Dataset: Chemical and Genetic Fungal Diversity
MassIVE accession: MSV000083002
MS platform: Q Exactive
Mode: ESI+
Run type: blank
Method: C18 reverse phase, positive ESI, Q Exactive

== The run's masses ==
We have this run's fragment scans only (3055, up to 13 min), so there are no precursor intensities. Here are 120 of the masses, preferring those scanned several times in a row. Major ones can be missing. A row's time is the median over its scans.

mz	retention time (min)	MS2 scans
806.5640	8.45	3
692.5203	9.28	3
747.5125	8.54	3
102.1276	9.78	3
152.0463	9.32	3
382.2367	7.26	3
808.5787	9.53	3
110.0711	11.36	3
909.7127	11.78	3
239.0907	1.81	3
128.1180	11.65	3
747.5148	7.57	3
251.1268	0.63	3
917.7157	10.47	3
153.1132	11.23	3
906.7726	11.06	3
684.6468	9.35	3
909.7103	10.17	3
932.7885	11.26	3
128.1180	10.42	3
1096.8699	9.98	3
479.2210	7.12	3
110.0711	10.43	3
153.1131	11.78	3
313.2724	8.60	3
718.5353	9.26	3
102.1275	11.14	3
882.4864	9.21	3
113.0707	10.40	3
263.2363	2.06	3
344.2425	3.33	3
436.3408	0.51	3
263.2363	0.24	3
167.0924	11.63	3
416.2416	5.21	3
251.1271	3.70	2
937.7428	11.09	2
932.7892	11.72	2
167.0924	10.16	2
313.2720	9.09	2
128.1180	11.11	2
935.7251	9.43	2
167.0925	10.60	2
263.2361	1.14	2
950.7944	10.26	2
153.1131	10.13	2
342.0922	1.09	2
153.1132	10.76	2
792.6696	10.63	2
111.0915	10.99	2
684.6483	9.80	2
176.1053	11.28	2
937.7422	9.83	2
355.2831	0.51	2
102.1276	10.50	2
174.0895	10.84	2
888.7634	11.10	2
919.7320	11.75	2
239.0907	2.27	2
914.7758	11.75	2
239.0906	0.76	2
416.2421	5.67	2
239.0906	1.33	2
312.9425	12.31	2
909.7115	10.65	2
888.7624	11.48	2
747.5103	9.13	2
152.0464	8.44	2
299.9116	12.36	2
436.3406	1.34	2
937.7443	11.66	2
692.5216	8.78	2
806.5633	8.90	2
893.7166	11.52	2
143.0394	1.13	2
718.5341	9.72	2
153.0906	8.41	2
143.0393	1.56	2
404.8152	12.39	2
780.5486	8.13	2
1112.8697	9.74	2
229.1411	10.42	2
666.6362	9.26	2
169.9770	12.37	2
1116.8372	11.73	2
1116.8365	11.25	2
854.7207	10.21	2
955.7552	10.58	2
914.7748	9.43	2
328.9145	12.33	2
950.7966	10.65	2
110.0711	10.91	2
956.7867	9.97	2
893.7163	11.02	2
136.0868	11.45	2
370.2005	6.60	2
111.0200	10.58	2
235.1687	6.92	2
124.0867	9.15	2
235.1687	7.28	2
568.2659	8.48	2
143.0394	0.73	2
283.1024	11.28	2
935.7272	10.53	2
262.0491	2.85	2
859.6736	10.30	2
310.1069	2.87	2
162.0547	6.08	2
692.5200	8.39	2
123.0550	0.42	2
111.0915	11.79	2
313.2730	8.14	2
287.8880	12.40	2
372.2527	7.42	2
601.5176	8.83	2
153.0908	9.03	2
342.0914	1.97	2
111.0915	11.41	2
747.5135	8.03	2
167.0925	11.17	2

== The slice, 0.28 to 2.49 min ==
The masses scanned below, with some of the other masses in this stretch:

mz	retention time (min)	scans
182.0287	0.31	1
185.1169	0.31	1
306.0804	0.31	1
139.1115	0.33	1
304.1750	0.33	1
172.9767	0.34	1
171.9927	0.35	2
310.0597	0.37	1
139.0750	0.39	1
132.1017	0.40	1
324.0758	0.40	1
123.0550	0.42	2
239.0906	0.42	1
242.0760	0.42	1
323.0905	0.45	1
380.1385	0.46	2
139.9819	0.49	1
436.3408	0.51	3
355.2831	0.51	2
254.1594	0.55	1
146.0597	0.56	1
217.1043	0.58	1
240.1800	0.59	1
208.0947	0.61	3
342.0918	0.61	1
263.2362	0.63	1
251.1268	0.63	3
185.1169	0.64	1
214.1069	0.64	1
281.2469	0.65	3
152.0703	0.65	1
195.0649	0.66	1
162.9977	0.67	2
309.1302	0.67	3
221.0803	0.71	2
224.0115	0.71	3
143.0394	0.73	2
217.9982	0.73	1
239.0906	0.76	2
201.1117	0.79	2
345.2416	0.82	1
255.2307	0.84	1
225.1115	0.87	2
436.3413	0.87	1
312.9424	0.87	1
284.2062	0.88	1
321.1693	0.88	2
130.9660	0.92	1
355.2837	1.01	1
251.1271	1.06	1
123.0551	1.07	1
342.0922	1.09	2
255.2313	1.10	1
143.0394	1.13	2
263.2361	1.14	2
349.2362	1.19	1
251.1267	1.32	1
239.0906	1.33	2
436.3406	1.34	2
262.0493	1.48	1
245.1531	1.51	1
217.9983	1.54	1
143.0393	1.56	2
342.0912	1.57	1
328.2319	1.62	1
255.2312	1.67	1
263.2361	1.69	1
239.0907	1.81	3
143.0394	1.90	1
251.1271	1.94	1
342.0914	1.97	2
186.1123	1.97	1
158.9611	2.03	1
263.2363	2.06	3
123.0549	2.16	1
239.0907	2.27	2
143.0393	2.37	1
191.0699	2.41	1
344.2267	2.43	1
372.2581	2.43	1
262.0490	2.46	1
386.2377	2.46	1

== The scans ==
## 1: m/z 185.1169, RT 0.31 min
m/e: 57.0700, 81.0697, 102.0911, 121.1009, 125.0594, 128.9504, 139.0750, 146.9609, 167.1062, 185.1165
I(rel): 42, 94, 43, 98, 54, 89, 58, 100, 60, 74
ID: C10H17O3+; most likely C10H16O3 as [M+H]+. No structure assigned. Confidence 0.94.
Peak assignments: 57.0700: C4H9+; 81.0697: C6H9+; 121.1009: C9H13+ (loss of CH2O2 + H2O); 125.0594: C7H9O2+ (loss of C3H8O); 139.0750: C8H11O2+ (loss of C2H6O); 167.1062: C10H15O2+ (loss of H2O); 185.1165: C10H17O3+ (precursor)

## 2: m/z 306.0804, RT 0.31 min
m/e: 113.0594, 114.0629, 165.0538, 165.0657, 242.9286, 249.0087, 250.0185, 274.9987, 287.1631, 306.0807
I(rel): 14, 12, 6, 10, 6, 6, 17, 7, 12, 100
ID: Tentative composition C10H13N5NaO5+. This scan alone may not settle the call. Confidence 0.88.
Peak assignments: 113.0594: C6H9O2+; 165.0657: C8H9N2O2+; 250.0185: C6H5N5NaO5+ (loss of C4H8); 306.0807: C10H13N5NaO5+ (precursor)

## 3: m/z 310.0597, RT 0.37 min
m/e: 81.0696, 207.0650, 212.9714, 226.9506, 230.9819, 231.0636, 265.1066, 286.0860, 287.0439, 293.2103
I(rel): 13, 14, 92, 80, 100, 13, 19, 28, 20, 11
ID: Reads as inorganic or metal-containing ion. This scan alone may not settle the call. Confidence 0.78.

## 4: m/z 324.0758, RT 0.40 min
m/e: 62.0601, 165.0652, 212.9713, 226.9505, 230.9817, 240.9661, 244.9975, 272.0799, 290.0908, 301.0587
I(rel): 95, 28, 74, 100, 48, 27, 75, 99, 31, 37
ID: Reads as metal adduct ion. Confidence 0.53.

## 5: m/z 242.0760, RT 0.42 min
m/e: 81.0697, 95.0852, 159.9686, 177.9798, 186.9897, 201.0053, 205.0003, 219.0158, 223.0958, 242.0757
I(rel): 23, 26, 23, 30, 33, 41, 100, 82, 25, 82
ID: No confident match or formula.

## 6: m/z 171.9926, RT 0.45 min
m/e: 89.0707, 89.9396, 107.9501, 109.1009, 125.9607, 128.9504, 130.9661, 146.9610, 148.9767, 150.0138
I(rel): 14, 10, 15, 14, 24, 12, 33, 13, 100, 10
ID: Reads as inorganic or metal-containing ion. Confidence 0.80.

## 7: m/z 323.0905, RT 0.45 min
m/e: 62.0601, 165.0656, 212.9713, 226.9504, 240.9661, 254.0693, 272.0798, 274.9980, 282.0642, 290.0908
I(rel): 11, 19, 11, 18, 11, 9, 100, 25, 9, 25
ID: By mass alone: 62.0601 C2H8NO+.

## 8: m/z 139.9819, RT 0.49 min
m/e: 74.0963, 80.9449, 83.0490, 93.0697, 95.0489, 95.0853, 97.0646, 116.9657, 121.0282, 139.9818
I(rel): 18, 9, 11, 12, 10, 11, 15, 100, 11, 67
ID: Unknown.

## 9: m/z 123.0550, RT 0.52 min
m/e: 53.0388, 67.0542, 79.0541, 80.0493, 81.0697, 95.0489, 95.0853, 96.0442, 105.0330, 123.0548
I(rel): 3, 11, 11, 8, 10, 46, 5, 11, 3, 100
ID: Ion formula C6H7N2O+; adduct and structure open.

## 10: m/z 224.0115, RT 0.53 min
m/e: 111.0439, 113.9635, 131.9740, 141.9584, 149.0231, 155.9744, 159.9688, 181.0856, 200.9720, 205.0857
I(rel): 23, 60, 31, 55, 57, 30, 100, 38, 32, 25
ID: Reads as iron adduct ion (FeC7H10N3O2+). Confidence 0.88.

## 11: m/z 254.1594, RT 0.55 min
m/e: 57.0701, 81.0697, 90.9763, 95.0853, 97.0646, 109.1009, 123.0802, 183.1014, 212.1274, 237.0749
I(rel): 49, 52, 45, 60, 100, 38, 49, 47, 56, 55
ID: Tentative composition C10H24NO6+. This spectrum alone may not be enough to confirm it. Confidence 0.60.
Peak assignments: 57.0701: C4H9+; 81.0697: C6H9+; 95.0853: C7H11+; 97.0646: C6H9O+; 109.1009: C8H13+; 123.0802: C8H11O+; 183.1014: C10H15O3+

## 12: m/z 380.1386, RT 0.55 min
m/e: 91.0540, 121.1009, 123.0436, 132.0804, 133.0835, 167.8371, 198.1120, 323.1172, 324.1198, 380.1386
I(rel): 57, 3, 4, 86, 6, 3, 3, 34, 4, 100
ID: [M+H]+ of C24H17N3O2, probably Benzomalvin B, CN1C(=O)c2ccccc2-n2c(nc3ccccc3c2=O)C1=Cc1ccccc1. Confidence 0.72.
Structure candidates for C24H17N3O2 [M+H]+, most likely first: Benzomalvin B, CN1C(=O)c2ccccc2-n2c(nc3ccccc3c2=O)C1=Cc1ccccc1: 72%; other: 28%
Peak assignments: 91.0540: C7H7+ benzyl/tropylium; 123.0436: C7H7O2+; 132.0804: C9H10N+; 323.1172: C22H15N2O+ (loss of C2H3NO); 380.1386: C24H18N3O2+ (precursor)

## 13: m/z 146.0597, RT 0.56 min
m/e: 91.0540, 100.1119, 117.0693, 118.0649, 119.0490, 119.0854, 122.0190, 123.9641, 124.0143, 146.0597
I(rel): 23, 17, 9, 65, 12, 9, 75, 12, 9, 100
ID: Tentative composition C9H8NO+.

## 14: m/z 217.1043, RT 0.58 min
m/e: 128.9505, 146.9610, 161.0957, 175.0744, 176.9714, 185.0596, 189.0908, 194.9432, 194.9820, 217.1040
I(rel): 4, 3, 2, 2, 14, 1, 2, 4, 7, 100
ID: Reads as inorganic or metal-containing ion. Confidence 0.80.

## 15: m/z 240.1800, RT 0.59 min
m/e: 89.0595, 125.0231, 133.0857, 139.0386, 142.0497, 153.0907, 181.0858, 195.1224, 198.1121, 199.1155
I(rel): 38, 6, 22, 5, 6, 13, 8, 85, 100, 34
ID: C10H26NO5+; most likely C10H22O5 as [M+NH4]+. No structure assigned. Much of the strong signal is not assigned to this ion.

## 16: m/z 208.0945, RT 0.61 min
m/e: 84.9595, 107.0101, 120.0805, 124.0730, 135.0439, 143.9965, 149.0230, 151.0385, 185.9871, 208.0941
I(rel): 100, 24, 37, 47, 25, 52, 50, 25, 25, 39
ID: Tentative composition C9H15NNaO3+. This spectrum alone may not be enough to confirm it.

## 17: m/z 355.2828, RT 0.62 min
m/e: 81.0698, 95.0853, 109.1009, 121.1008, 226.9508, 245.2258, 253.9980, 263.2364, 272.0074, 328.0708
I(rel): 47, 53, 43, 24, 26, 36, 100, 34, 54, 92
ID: Ion formula C21H39O4+; adduct and structure open. Confidence 0.99.
Peak assignments: 81.0698: C6H9+; 95.0853: C7H11+; 109.1009: C8H13+; 121.1008: C9H13+; 245.2258: C18H29+; 263.2364: C18H31O+ (loss of C3H8O3)

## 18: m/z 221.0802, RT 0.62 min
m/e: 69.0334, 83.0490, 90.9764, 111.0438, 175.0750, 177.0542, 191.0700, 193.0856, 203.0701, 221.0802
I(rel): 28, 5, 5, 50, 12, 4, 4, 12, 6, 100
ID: Ion formula C12H13O4+; adduct and structure open. Confidence 0.99.
Peak assignments: 69.0334: C4H5O+; 83.0490: C5H7O+; 111.0438: C6H7O2+; 175.0750: C11H11O2+ (loss of CH2O2); 177.0542: C10H9O3+ (loss of C2H4O); 191.0700: C11H11O3+ (loss of CH2O); 193.0856: C11H13O3+ (loss of CO); 203.0701: C12H11O3+ (loss of H2O); 221.0802: C12H13O4+ (precursor)

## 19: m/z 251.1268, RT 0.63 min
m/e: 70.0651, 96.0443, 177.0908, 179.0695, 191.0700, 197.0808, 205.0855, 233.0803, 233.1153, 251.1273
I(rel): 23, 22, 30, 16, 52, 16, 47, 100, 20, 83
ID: Neutral losses: H2O to 233.1153, C2H6O to 205.0855. By mass alone: 70.0651 C4H8N+.

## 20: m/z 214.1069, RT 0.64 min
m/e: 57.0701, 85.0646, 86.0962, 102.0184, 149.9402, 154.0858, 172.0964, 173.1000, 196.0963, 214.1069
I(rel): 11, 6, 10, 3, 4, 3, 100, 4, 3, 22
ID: Ion formula C10H16NO4+; adduct and structure open. Confidence 0.96.
Peak assignments: 57.0701: C4H9+; 85.0646: C5H9O+; 86.0962: C5H12N+; 172.0964: C8H14NO3+ (loss of C2H2O); 214.1069: C10H16NO4+ (precursor)

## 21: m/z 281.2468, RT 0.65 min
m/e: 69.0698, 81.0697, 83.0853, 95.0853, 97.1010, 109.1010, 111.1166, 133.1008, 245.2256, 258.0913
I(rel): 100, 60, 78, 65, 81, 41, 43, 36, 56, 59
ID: Ion formula C18H33O2+; adduct and structure open. Confidence 1.00. Class: Fatty Acyls.
Peak assignments: 69.0698: C5H9+; 81.0697: C6H9+; 83.0853: C6H11+; 95.0853: C7H11+; 97.1010: C7H13+; 109.1010: C8H13+; 111.1166: C8H15+; 133.1008: C10H13+; 245.2256: C18H29+ (loss of 2 H2O)

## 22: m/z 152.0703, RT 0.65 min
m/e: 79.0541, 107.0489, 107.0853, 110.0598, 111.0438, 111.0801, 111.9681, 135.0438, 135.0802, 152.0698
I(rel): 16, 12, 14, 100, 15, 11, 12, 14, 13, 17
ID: C8H10NO2+; most likely C8H9NO2 as [M+H]+. No structure assigned. Confidence 0.83.
Structure candidates for C8H9NO2 [M+H]+, most likely first: Acetaminophen, CC(=O)Nc1ccc(O)cc1: 50%; 3-Acetamidophenol, CC(=O)Nc1cccc(O)c1: 13%; N-(6-oxocyclohexa-1,4-dien-1-yl)acetamide, CC(=O)NC1=CCC=CC1=O: 3%; other: 34%
Peak assignments: 79.0541: C6H7+ (loss of C2H3NO2); 107.0489: C7H7O+ (loss of CH3NO); 110.0598: C6H8NO+ (loss of C2H2O); 111.0438: C6H7O2+ (loss of C2H3N); 135.0438: C8H7O2+ (loss of NH3); 152.0698: C8H10NO2+ (precursor)

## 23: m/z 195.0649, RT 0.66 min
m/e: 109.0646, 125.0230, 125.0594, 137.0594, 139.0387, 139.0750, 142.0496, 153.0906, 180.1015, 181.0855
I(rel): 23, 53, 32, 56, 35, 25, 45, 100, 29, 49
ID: C10H11O4+; most likely C10H10O4 as [M+H]+. No structure assigned. Confidence 0.80.
Peak assignments: 109.0646: C7H9O+ (loss of C3H2O3); 125.0230: C6H5O3+ (loss of C4H6O); 125.0594: C7H9O2+ (loss of C3H2O2); 137.0594: C8H9O2+ (loss of C2H2O2); 139.0387: C7H7O3+ (loss of C3H4O); 139.0750: C8H11O2+ (loss of C2O2)

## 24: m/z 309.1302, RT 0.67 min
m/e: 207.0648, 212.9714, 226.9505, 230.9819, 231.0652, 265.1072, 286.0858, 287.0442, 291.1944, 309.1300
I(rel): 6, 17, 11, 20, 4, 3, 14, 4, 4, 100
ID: Ion formula C12H17N6O4+; adduct and structure open. This scan alone may not settle the call.

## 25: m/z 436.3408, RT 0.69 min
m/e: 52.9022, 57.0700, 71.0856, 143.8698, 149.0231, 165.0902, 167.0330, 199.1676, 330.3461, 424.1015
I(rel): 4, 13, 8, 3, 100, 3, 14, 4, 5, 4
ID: C26H46NO4+; most likely C26H42O4 as [M+NH4]+. No structure assigned. Confidence 0.91.
Structure candidates for C26H42O4 [M+NH4]+, most likely first: Dinonyl phthalate, CCCCCCCCCOC(=O)c1ccccc1C(=O)OCCCCCCCCC: 11%; Octyl decyl phthalate, CCCCCCCCCCOC(=O)c1ccccc1C(=O)OCCCCCCCC: 5%; 1-O-heptyl 2-O-undecyl benzene-1,2-dicarboxylate, CCCCCCCCCCCOC(=O)c1ccccc1C(=O)OCCCCCCC: 4%; bis(2-ethylheptyl) benzene-1,2-dicarboxylate, CCCCCC(CC)COC(=O)c1ccccc1C(=O)OCC(CC)CCCCC: 3%; other: 77%
Peak assignments: 57.0700: C4H9+; 71.0856: C5H11+; 149.0231: C8H5O3+; 167.0330: C8H7O4+

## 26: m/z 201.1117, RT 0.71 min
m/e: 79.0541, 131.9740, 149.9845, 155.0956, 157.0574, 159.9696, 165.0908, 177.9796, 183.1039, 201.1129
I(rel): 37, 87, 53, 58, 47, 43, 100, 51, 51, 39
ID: Ion formula C10H17O4+; adduct and structure open. This scan alone may not settle the call.

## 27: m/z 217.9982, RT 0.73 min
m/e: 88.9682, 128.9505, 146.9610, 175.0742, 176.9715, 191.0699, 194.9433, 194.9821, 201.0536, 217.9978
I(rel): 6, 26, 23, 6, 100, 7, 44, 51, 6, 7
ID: Reads as iron adduct ion (FeC5H10N2O4+). Confidence 0.85.

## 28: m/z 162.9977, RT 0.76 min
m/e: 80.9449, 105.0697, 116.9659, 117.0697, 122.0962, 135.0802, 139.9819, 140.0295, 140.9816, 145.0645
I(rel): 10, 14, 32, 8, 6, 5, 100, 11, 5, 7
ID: Reads as inorganic or metal-containing ion. This scan alone may not settle the call. Confidence 0.78.

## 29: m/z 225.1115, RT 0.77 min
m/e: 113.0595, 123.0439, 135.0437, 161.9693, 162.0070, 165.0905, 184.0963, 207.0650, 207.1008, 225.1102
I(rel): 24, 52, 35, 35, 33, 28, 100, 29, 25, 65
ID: C12H17O4+; most likely C12H16O4 as [M+H]+. No structure assigned. Confidence 0.92.
Peak assignments: 113.0595: C6H9O2+; 123.0439: C7H7O2+; 135.0437: C8H7O2+ (loss of C4H10O2); 165.0905: C10H13O2+ (loss of C2H4O2); 207.1008: C12H15O3+ (loss of H2O); 225.1102: C12H17O4+ (precursor)

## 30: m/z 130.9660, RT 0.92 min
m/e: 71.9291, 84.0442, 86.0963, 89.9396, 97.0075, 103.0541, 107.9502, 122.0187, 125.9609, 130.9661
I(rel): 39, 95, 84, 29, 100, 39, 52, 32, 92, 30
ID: No annotation.

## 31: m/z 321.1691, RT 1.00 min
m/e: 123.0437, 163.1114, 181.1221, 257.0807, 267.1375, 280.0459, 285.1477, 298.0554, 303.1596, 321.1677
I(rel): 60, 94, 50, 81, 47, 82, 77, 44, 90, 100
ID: C18H25O5+; most likely C18H24O5 as [M+H]+. No structure assigned. Confidence 0.87.
Peak assignments: 123.0437: C7H7O2+; 163.1114: C11H15O+; 181.1221: C11H17O2+; 267.1375: C18H19O2+ (loss of 3 H2O); 285.1477: C18H21O3+ (loss of 2 H2O); 321.1677: C18H25O5+ (precursor)

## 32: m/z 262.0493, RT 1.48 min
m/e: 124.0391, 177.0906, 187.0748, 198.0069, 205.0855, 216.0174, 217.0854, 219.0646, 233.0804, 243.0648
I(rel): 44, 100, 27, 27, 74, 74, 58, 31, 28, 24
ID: Reads as calcium adduct ion (CaC7H15N4O2Cl+). Confidence 0.64.

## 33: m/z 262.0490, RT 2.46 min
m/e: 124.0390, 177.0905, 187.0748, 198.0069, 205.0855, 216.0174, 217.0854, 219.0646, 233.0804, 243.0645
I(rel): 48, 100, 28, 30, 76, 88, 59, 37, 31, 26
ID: Reads as calcium adduct ion (CaC7H15N4O2Cl+). Confidence 0.64.

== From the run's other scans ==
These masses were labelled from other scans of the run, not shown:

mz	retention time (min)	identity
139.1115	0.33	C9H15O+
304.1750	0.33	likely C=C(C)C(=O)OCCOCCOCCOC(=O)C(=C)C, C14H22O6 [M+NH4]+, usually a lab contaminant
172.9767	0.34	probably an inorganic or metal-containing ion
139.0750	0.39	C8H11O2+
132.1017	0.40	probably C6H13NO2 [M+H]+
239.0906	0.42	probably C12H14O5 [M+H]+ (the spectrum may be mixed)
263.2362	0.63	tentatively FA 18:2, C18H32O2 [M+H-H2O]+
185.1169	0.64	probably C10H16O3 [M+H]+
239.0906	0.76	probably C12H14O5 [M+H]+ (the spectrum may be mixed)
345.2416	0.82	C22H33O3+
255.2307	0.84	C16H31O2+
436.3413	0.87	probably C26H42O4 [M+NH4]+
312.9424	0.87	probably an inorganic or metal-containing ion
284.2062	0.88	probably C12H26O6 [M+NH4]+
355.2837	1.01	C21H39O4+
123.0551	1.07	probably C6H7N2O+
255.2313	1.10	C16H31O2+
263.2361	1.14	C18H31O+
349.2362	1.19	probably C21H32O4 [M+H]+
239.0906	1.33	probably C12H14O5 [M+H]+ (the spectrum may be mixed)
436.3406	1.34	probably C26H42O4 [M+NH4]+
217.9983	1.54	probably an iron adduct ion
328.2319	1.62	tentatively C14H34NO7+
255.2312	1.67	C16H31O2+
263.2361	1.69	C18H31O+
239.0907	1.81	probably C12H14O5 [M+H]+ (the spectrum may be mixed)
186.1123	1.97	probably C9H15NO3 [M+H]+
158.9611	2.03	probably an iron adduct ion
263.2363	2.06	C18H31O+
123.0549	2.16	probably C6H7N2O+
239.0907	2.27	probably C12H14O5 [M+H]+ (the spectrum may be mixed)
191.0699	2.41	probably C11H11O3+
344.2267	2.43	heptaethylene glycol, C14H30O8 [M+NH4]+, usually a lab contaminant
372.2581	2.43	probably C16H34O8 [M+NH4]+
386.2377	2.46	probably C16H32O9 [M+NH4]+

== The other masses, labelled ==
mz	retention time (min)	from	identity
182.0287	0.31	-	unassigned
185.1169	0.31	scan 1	probably C10H16O3 [M+H]+
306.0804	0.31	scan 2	tentatively C10H13N5NaO5+
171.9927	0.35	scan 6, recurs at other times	probably an inorganic or metal-containing ion (perhaps background, or a peak's tail)
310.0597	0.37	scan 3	probably an inorganic or metal-containing ion
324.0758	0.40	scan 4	probably a metal adduct ion
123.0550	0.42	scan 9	probably C6H7N2O+
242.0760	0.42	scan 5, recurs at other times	unassigned (perhaps background, or a peak's tail)
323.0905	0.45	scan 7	unassigned
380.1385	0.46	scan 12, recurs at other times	likely Benzomalvin B, C24H17N3O2 [M+H]+ (perhaps background, or a peak's tail)
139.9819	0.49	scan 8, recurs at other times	unassigned (perhaps background, or a peak's tail)
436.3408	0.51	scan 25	probably C26H42O4 [M+NH4]+
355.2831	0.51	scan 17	C21H39O4+
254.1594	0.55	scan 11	tentatively C10H24NO6+
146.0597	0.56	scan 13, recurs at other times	tentatively C9H8NO+ (perhaps background, or a peak's tail)
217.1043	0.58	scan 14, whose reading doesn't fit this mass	unassigned
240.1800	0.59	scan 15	probably C10H22O5 [M+NH4]+ (the spectrum may be mixed)
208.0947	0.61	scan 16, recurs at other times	tentatively C9H15NNaO3+ (perhaps background, or a peak's tail)
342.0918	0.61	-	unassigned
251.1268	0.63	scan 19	unassigned
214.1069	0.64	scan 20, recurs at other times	C10H16NO4+ (perhaps background, or a peak's tail)
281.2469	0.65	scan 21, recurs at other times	C18H33O2+ (perhaps background, or a peak's tail)
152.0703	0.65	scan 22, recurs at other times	probably C8H9NO2 [M+H]+ (perhaps background, or a peak's tail)
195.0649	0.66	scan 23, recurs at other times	probably C10H10O4 [M+H]+ (perhaps background, or a peak's tail)
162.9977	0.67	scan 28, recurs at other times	probably an inorganic or metal-containing ion (perhaps background, or a peak's tail)
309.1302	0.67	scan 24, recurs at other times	probably C12H17N6O4+ (perhaps background, or a peak's tail)
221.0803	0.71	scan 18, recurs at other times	C12H13O4+ (perhaps background, or a peak's tail)
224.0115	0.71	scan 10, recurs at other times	probably an iron adduct ion (perhaps background, or a peak's tail)
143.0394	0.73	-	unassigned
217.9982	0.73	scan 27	probably an iron adduct ion
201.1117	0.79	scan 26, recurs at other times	probably C10H17O4+ (perhaps background, or a peak's tail)
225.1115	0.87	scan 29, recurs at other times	probably C12H16O4 [M+H]+ (perhaps background, or a peak's tail)
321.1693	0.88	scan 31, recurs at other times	probably C18H24O5 [M+H]+ (perhaps background, or a peak's tail)
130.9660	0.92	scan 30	unassigned
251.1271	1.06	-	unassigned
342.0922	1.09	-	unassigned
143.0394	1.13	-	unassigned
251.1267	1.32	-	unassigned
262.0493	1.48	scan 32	probably a calcium adduct ion
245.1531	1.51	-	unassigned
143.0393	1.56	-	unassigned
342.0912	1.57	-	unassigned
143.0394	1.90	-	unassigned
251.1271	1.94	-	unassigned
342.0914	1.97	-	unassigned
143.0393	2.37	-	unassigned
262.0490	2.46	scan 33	probably a calcium adduct ion